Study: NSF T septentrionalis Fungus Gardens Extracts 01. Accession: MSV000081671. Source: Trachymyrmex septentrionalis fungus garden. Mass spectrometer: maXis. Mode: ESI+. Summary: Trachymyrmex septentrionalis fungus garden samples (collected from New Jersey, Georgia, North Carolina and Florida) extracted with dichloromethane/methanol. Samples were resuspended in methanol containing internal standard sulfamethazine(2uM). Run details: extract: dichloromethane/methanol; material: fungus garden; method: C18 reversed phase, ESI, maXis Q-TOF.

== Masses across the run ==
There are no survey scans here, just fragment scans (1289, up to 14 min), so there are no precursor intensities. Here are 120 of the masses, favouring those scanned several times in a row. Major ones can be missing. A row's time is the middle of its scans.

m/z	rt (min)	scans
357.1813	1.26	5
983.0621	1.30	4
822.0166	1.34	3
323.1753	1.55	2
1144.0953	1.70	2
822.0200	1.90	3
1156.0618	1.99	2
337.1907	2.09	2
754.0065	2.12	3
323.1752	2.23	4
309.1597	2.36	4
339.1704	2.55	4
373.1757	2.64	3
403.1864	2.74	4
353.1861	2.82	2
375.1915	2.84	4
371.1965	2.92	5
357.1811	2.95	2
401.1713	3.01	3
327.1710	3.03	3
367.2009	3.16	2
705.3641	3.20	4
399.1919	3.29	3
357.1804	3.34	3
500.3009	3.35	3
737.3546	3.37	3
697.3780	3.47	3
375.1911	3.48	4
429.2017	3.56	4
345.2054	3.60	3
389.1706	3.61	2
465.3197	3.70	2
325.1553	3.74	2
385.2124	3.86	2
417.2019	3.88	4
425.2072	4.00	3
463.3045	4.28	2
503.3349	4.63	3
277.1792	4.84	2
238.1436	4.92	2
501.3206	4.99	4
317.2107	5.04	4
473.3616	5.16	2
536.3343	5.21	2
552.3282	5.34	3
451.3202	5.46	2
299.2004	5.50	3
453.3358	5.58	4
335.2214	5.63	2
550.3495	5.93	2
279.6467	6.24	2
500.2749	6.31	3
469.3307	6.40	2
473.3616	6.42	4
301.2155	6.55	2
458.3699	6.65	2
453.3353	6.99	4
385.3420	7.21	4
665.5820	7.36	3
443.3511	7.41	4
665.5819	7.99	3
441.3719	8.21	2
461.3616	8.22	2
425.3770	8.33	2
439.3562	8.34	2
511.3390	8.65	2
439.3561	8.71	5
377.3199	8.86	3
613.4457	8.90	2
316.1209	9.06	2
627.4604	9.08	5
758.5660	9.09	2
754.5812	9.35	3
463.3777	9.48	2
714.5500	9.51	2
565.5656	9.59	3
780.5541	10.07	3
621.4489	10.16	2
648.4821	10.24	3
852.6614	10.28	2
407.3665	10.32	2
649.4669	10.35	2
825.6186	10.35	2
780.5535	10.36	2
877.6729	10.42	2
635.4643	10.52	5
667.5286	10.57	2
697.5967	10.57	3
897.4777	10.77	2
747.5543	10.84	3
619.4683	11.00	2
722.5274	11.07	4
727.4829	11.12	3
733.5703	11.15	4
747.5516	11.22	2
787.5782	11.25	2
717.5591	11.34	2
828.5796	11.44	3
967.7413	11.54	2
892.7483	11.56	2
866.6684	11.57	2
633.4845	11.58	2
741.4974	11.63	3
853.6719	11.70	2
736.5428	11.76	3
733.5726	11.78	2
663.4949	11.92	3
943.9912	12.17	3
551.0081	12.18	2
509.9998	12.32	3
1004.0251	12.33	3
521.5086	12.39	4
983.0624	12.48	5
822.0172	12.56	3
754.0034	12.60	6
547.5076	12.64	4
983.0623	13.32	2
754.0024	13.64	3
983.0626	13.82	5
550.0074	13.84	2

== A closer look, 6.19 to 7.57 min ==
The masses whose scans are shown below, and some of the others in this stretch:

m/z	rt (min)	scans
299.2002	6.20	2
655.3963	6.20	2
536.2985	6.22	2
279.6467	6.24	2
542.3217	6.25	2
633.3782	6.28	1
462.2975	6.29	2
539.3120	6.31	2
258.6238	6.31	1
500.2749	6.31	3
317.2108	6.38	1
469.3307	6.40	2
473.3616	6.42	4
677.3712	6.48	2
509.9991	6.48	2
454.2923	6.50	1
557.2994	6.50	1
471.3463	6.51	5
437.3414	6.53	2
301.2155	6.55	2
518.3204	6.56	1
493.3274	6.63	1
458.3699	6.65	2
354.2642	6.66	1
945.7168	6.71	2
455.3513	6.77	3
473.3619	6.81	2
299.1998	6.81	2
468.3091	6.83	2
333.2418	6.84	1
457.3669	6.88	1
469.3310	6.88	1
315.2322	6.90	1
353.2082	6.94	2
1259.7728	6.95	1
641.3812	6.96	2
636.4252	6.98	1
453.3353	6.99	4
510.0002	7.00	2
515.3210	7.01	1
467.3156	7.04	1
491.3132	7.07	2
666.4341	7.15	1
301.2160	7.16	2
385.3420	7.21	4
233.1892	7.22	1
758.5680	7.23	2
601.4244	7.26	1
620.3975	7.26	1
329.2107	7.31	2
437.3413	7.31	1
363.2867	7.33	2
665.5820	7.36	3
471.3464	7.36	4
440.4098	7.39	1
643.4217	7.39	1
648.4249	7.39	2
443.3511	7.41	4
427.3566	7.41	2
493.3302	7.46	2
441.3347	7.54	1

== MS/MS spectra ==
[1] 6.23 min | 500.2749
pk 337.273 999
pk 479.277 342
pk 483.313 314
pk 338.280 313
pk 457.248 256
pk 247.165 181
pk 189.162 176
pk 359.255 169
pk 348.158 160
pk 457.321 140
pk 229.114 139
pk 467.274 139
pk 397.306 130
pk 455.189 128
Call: Ion formula probably C23H44NNaO7P+. This scan alone may not settle the call.

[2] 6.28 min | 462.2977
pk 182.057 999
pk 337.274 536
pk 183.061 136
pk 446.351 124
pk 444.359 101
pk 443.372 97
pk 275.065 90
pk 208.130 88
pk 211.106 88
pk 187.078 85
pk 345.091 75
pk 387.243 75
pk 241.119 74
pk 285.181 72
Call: Ion formula probably C23H45NO6P+. Another ion of the same compound would help confirm this. Estimated probability 0.53.
Assigned peaks:
  m/z 337.274 C21H37O3+ loss of C2H8NO3P
  m/z 285.181 C12H30O5P+ loss of C11H15NO
  m/z 241.119 C9H22O5P+
  m/z 182.057 C5H13NO4P+

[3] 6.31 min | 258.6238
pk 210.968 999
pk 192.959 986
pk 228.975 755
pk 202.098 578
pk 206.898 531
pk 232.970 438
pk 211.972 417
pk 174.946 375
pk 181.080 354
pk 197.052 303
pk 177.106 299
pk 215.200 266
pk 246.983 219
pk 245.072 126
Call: Reads as inorganic or metal-containing ion. Estimated probability 0.65.

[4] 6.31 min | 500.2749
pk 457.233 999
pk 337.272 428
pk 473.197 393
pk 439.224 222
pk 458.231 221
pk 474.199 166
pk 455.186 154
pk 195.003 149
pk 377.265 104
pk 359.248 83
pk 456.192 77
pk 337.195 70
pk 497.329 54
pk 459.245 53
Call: Probably LPE 18:2, C23H44NO7P, as [M+Na]+. Estimated probability 0.74.
Assigned peaks:
  m/z 457.233 C21H39NaO7P+ loss of C2H5N
  m/z 377.265 C21H38NaO4+ loss of C2H6NO3P
  m/z 337.272 C19H38NaO3+ loss of C4H6NO4P
  m/z 195.003 C3H9NaO6P+

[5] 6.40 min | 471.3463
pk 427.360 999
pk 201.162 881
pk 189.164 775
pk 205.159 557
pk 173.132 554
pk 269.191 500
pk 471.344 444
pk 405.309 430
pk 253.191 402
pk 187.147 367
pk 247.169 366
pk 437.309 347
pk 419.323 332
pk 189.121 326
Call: The ion is C30H47O4+.

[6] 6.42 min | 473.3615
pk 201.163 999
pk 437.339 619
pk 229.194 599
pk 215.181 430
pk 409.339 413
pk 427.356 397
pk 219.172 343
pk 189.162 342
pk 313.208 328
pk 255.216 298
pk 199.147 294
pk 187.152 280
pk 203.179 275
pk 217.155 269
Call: The ion is C30H49O4+.

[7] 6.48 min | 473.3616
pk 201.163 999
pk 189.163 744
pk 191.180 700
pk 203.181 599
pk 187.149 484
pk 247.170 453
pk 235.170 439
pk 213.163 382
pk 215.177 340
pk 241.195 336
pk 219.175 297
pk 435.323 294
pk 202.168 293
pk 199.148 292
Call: The ion is C30H49O4+. Estimated probability 0.98.
Structure candidates for C30H48O4 [M+H]+, most likely first:
  Triptotriterpenic acid A, CC1(C(=O)O)CC(O)C2(C)CCC3(C)C(=CCC4C5(C)CCC(O)C(C)(C)C5CCC43C)C2C1 14%
  Pomolic acid, CC1CCC2(C(=O)O)CCC3(C)C(=CCC4C5(C)CCC(O)C(C)(C)C5CCC43C)C2C1(C)O 13%
  Echinocystic acid, CC1(C)CCC2(C(=O)O)C(O)CC3(C)C(=CCC4C5(C)CCC(O)C(C)(C)C5CCC43C)C2C1 8%
  none of these 65%
Assigned peaks:
  m/z 247.170 C16H23O2+
  m/z 241.195 C18H25+
  m/z 235.170 C15H23O2+
  m/z 219.175 C15H23O+
  m/z 213.163 C16H21+
  m/z 201.163 C15H21+
  m/z 199.148 C15H19+
  m/z 191.180 C14H23+
  m/z 189.163 C14H21+

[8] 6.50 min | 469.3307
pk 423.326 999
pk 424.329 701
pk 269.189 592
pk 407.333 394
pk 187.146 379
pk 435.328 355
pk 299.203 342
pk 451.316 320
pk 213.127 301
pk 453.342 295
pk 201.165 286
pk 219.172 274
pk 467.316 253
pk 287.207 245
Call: The ion is C30H45O4+.

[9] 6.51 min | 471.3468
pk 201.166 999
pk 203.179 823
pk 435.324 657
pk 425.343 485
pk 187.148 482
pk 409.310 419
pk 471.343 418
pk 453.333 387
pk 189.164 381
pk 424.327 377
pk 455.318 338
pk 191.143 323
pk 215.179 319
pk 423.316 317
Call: The ion is C30H47O4+.

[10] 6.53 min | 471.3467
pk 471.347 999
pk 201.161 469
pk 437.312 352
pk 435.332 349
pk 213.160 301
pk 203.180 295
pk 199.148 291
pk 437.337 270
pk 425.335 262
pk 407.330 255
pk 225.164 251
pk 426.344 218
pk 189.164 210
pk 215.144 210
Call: The ion is C30H47O4+.

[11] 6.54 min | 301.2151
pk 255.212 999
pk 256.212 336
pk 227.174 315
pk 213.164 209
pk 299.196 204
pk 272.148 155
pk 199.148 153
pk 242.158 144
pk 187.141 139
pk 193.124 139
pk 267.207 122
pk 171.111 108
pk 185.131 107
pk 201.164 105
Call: Ion C20H29O2+, likely [M+H]+ of C20H28O2; structure open.

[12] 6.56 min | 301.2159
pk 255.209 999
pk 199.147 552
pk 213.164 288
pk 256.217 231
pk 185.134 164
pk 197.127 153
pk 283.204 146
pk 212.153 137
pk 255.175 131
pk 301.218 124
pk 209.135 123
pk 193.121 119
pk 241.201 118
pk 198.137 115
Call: The ion is C20H29O2+. May be an in-source fragment. Estimated probability 0.99.
Assigned peaks:
  m/z 301.218 C20H29O2+ precursor
  m/z 283.204 C20H27O+ loss of H2O
  m/z 256.217 C19H28+•
  m/z 255.209 C19H27+ loss of CH2O2
  m/z 255.175 C18H23O+ loss of C2H6O
  m/z 213.164 C16H21+ loss of C4H8O2
  m/z 199.147 C15H19+ loss of C5H10O2
  m/z 193.121 C12H17O2+ loss of C8H12

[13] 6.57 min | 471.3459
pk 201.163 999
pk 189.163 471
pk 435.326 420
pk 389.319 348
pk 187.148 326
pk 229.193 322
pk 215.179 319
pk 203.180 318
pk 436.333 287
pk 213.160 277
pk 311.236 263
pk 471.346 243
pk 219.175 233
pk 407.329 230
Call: Ion C30H47O4+, likely [M+H]+ of C30H46O4; structure open. Estimated probability 0.76.
Assigned peaks:
  m/z 471.346 C30H47O4+ precursor
  m/z 436.333 C30H44O2+•
  m/z 435.326 C30H43O2+ loss of 2 H2O
  m/z 407.329 C29H43O+ loss of CH2O2 + H2O
  m/z 389.319 C29H41+
  m/z 311.236 C22H31O+ loss of C8H16O3
  m/z 215.179 C16H23+
  m/z 201.163 C15H21+
  m/z 189.163 C14H21+
  m/z 187.148 C14H19+

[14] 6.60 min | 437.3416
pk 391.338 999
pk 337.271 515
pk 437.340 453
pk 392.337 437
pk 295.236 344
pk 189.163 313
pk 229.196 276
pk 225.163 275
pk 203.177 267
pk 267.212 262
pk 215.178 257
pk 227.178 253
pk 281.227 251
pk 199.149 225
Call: The ion is C30H45O2+. This scan alone may not settle the call.

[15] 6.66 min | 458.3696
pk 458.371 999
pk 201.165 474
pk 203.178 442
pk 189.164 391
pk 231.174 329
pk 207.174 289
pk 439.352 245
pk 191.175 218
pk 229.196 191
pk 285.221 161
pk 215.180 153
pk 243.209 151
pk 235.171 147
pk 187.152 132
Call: Ion formula probably C30H49O3+. The selected precursor is its M+1 isotope peak.

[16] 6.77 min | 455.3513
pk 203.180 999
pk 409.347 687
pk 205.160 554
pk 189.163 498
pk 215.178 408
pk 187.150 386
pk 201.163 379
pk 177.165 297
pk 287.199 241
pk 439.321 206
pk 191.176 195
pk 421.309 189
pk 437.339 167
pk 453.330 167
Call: The ion is C30H47O3+. Estimated probability 1.00. Likely class: Prenol lipids.
Structure candidates for C30H48O4 [M+H-H2O]+, most likely first:
  Corosolic acid, CC1CCC2(C(=O)O)CCC3(C)C(=CCC4C5(C)CC(O)C(O)C(C)(C)C5CCC43C)C2C1C 9%
  Hederagenin, CC1(C)CCC2(C(=O)O)CCC3(C)C(=CCC4C5(C)CCC(O)C(C)(CO)C5CCC43C)C2C1 8%
  Pomolic acid, CC1CCC2(C(=O)O)CCC3(C)C(=CCC4C5(C)CCC(O)C(C)(C)C5CCC43C)C2C1(C)O 3%
  none of these 80%
Assigned peaks:
  m/z 439.321 C29H43O3+ loss of CH4
  m/z 437.339 C30H45O2+ loss of H2O
  m/z 421.309 C29H41O2+
  m/z 409.347 C29H45O+ loss of CH2O2
  m/z 287.199 C19H27O2+ loss of C11H20O
  m/z 215.178 C16H23+
  m/z 203.180 C15H23+
  m/z 189.163 C14H21+

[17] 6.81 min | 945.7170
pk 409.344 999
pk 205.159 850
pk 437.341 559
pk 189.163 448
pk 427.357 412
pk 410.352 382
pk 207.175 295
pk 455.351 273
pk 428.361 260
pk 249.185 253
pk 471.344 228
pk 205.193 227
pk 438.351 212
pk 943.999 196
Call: The ion is C60H97O8+. Estimated probability 0.97. Likely class: Prenol lipids.
Assigned peaks:
  m/z 455.351 C30H47O3+
  m/z 438.351 C30H46O2+•
  m/z 437.341 C30H45O2+
  m/z 427.357 C29H47O2+
  m/z 409.344 C29H45O+
  m/z 249.185 C16H25O2+
  m/z 205.159 C14H21O+
  m/z 189.163 C14H21+

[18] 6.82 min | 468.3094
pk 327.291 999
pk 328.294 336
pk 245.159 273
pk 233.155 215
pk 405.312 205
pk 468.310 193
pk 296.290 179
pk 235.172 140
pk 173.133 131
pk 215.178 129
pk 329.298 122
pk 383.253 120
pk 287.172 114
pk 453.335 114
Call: Fragments are those of a lysophosphatidylethanolamine. Mass fits LPE 17:0, C22H46NO7P, as [M+H]+.
Assigned peaks:
  m/z 468.310 C22H47NO7P+ precursor
  m/z 327.291 C20H39O3+ loss of C2H8NO4P
  m/z 173.133 C13H17+

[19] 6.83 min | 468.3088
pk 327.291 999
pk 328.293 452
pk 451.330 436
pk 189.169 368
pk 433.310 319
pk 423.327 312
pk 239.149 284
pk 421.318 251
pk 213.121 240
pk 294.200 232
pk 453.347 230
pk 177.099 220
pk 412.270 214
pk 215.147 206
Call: [M+H]+ of LPE 17:0, C22H46NO7P (rule-based lipid annotation).

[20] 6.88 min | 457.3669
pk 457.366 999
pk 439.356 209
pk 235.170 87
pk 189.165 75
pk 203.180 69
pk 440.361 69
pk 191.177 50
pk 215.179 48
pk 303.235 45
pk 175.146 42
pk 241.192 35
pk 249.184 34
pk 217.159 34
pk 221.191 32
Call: The ion is C30H49O3+. Estimated probability 1.00. Likely class: Prenol lipids.
Structure candidates for C30H48O3 [M+H]+, most likely first:
  Katonic acid, CC1(C(=O)O)CCC2(C)CCC3(C)C(=CCC4C5(C)CCC(O)C(C)(C)C5CCC43C)C2C1 9%
  CC1(C)CCC2(C)C(O)C(=O)C3(C)C(=CCC4C5(C)CCC(O)C(C)(C)C5CCC43C)C2C1 3%
  Oleanolic acid, CC1(C)CCC2(C(=O)O)CCC3(C)C(=CCC4C5(C)CCC(O)C(C)(C)C5CCC43C)C2C1 3%
  none of these 85%
Assigned peaks:
  m/z 457.366 C30H49O3+ precursor
  m/z 439.356 C30H47O2+ loss of H2O
  m/z 249.184 C16H25O2+
  m/z 235.170 C15H23O2+
  m/z 217.159 C15H21O+
  m/z 215.179 C16H23+
  m/z 203.180 C15H23+

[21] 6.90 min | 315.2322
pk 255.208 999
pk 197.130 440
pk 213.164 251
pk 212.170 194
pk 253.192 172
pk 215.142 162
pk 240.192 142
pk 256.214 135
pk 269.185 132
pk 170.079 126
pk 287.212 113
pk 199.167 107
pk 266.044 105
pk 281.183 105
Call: Ion formula probably C21H31O2+. Much of the strong signal is not assigned to this ion.

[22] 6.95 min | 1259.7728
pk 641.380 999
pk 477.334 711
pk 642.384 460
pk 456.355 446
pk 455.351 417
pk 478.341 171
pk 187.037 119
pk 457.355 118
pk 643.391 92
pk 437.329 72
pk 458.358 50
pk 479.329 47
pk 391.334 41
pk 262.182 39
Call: Ion formula probably C78H108NaO12+. Another ion of the same compound would help confirm this. Estimated probability 0.79.
Assigned peaks:
  m/z 478.341 C30H47NaO3+•
  m/z 456.355 C28H49NaO3+•
  m/z 187.037 C9H8NaO3+

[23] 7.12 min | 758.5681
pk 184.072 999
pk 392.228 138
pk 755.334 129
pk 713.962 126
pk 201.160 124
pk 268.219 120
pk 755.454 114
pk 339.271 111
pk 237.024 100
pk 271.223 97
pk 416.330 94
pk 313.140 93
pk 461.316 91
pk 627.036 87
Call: PC 34:2, C42H80NO8P, [M+H]+; phosphatidylcholine by its class-specific fragments.
Assigned peaks:
  m/z 313.140 C12H26O7P+
  m/z 184.072 C5H15NO4P+

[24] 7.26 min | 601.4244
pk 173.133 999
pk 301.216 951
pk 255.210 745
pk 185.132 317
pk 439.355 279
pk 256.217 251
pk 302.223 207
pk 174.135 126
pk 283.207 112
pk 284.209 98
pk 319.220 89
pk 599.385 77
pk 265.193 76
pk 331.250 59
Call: The ion is C40H57O4+. Estimated probability 0.99. Likely class: Prenol lipids.
Assigned peaks:
  m/z 439.355 C30H47O2+ loss of C10H10O2
  m/z 302.223 C20H30O2+•
  m/z 301.216 C20H29O2+
  m/z 255.210 C19H27+
  m/z 185.132 C14H17+
  m/z 173.133 C13H17+

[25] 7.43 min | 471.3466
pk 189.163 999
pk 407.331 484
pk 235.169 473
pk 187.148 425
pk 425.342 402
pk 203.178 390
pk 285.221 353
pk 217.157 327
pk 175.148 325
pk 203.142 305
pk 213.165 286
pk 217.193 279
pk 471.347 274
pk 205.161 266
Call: Ion C30H47O4+, likely [M+H]+ of C30H46O4; structure open. Estimated probability 0.94. Likely class: Prenol lipids.
Assigned peaks:
  m/z 471.347 C30H47O4+ precursor
  m/z 425.342 C29H45O2+ loss of CH2O2
  m/z 407.331 C29H43O+ loss of CH2O2 + H2O
  m/z 285.221 C20H29O+ loss of C10H18O3
  m/z 235.169 C15H23O2+
  m/z 203.142 C14H19O+
  m/z 189.163 C14H21+
  m/z 187.148 C14H19+
  m/z 175.148 C13H19+

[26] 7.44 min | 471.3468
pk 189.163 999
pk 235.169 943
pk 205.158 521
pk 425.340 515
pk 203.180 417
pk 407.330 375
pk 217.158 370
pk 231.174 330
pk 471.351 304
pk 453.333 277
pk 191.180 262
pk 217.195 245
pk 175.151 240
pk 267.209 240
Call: The ion is C30H47O4+. Estimated probability 1.00. Likely class: Prenol lipids.
Assigned peaks:
  m/z 471.351 C30H47O4+ precursor
  m/z 425.340 C29H45O2+ loss of CH2O2
  m/z 407.330 C29H43O+ loss of CH2O2 + H2O
  m/z 235.169 C15H23O2+
  m/z 231.174 C16H23O+
  m/z 217.195 C16H25+
  m/z 217.158 C15H21O+
  m/z 205.158 C14H21O+
  m/z 203.180 C15H23+
  m/z 191.180 C14H23+
  m/z 189.163 C14H21+

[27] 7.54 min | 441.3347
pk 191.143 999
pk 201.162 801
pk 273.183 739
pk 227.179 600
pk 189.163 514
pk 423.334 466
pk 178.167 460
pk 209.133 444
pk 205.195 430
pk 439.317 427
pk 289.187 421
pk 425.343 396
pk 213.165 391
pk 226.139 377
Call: Ion formula probably C29H45O3+.

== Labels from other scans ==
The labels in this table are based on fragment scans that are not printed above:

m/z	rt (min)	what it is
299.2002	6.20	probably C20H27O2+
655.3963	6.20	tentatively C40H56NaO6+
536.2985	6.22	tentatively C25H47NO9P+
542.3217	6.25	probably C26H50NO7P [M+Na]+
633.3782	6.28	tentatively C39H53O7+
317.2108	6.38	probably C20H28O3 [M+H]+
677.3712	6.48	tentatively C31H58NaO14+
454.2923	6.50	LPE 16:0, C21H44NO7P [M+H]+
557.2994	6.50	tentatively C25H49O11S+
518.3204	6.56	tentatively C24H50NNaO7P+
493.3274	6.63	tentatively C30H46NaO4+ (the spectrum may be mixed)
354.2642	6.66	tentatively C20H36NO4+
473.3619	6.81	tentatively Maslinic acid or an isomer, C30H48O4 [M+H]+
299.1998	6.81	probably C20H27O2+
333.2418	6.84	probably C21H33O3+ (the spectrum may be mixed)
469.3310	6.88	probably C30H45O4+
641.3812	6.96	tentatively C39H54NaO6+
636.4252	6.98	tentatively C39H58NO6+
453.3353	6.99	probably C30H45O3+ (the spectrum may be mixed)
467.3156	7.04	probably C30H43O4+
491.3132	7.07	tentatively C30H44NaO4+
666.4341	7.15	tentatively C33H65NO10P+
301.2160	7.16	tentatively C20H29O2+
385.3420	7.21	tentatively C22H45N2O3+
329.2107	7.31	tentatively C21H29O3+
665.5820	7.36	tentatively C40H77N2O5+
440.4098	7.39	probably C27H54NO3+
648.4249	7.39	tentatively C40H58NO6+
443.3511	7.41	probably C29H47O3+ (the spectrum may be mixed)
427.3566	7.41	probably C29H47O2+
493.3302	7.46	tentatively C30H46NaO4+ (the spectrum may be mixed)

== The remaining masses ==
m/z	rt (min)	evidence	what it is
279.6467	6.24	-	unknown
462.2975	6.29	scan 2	tentatively C23H45NO6P+
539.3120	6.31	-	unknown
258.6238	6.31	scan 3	probably an inorganic or metal-containing ion
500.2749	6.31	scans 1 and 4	likely LPE 18:2, C23H44NO7P [M+Na]+
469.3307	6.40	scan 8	probably C30H45O4+
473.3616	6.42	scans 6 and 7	probably C30H49O4+
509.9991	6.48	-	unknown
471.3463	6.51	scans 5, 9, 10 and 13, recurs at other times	probably C30H46O4 [M+H]+ (perhaps background, or a peak's tail)
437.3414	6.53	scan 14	probably C30H45O2+
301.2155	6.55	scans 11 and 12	probably C20H28O2 [M+H]+
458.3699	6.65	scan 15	perhaps an isotope peak of C30H49O3+
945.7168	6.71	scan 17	C60H97O8+
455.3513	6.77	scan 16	C30H47O3+
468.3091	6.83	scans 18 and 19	LPE 17:0, C22H46NO7P [M+H]+
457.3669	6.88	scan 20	C30H49O3+
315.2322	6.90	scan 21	tentatively C21H31O2+ (the spectrum may be mixed)
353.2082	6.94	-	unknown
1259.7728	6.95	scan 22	tentatively C78H108NaO12+
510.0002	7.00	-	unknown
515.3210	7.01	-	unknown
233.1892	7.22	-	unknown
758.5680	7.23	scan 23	PC 34:2, C42H80NO8P [M+H]+
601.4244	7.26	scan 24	C40H57O4+
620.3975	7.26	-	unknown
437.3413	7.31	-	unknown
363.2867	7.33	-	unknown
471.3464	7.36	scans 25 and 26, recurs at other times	probably C30H46O4 [M+H]+ (perhaps background, or a peak's tail)
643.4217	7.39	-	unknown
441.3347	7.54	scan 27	tentatively C29H45O3+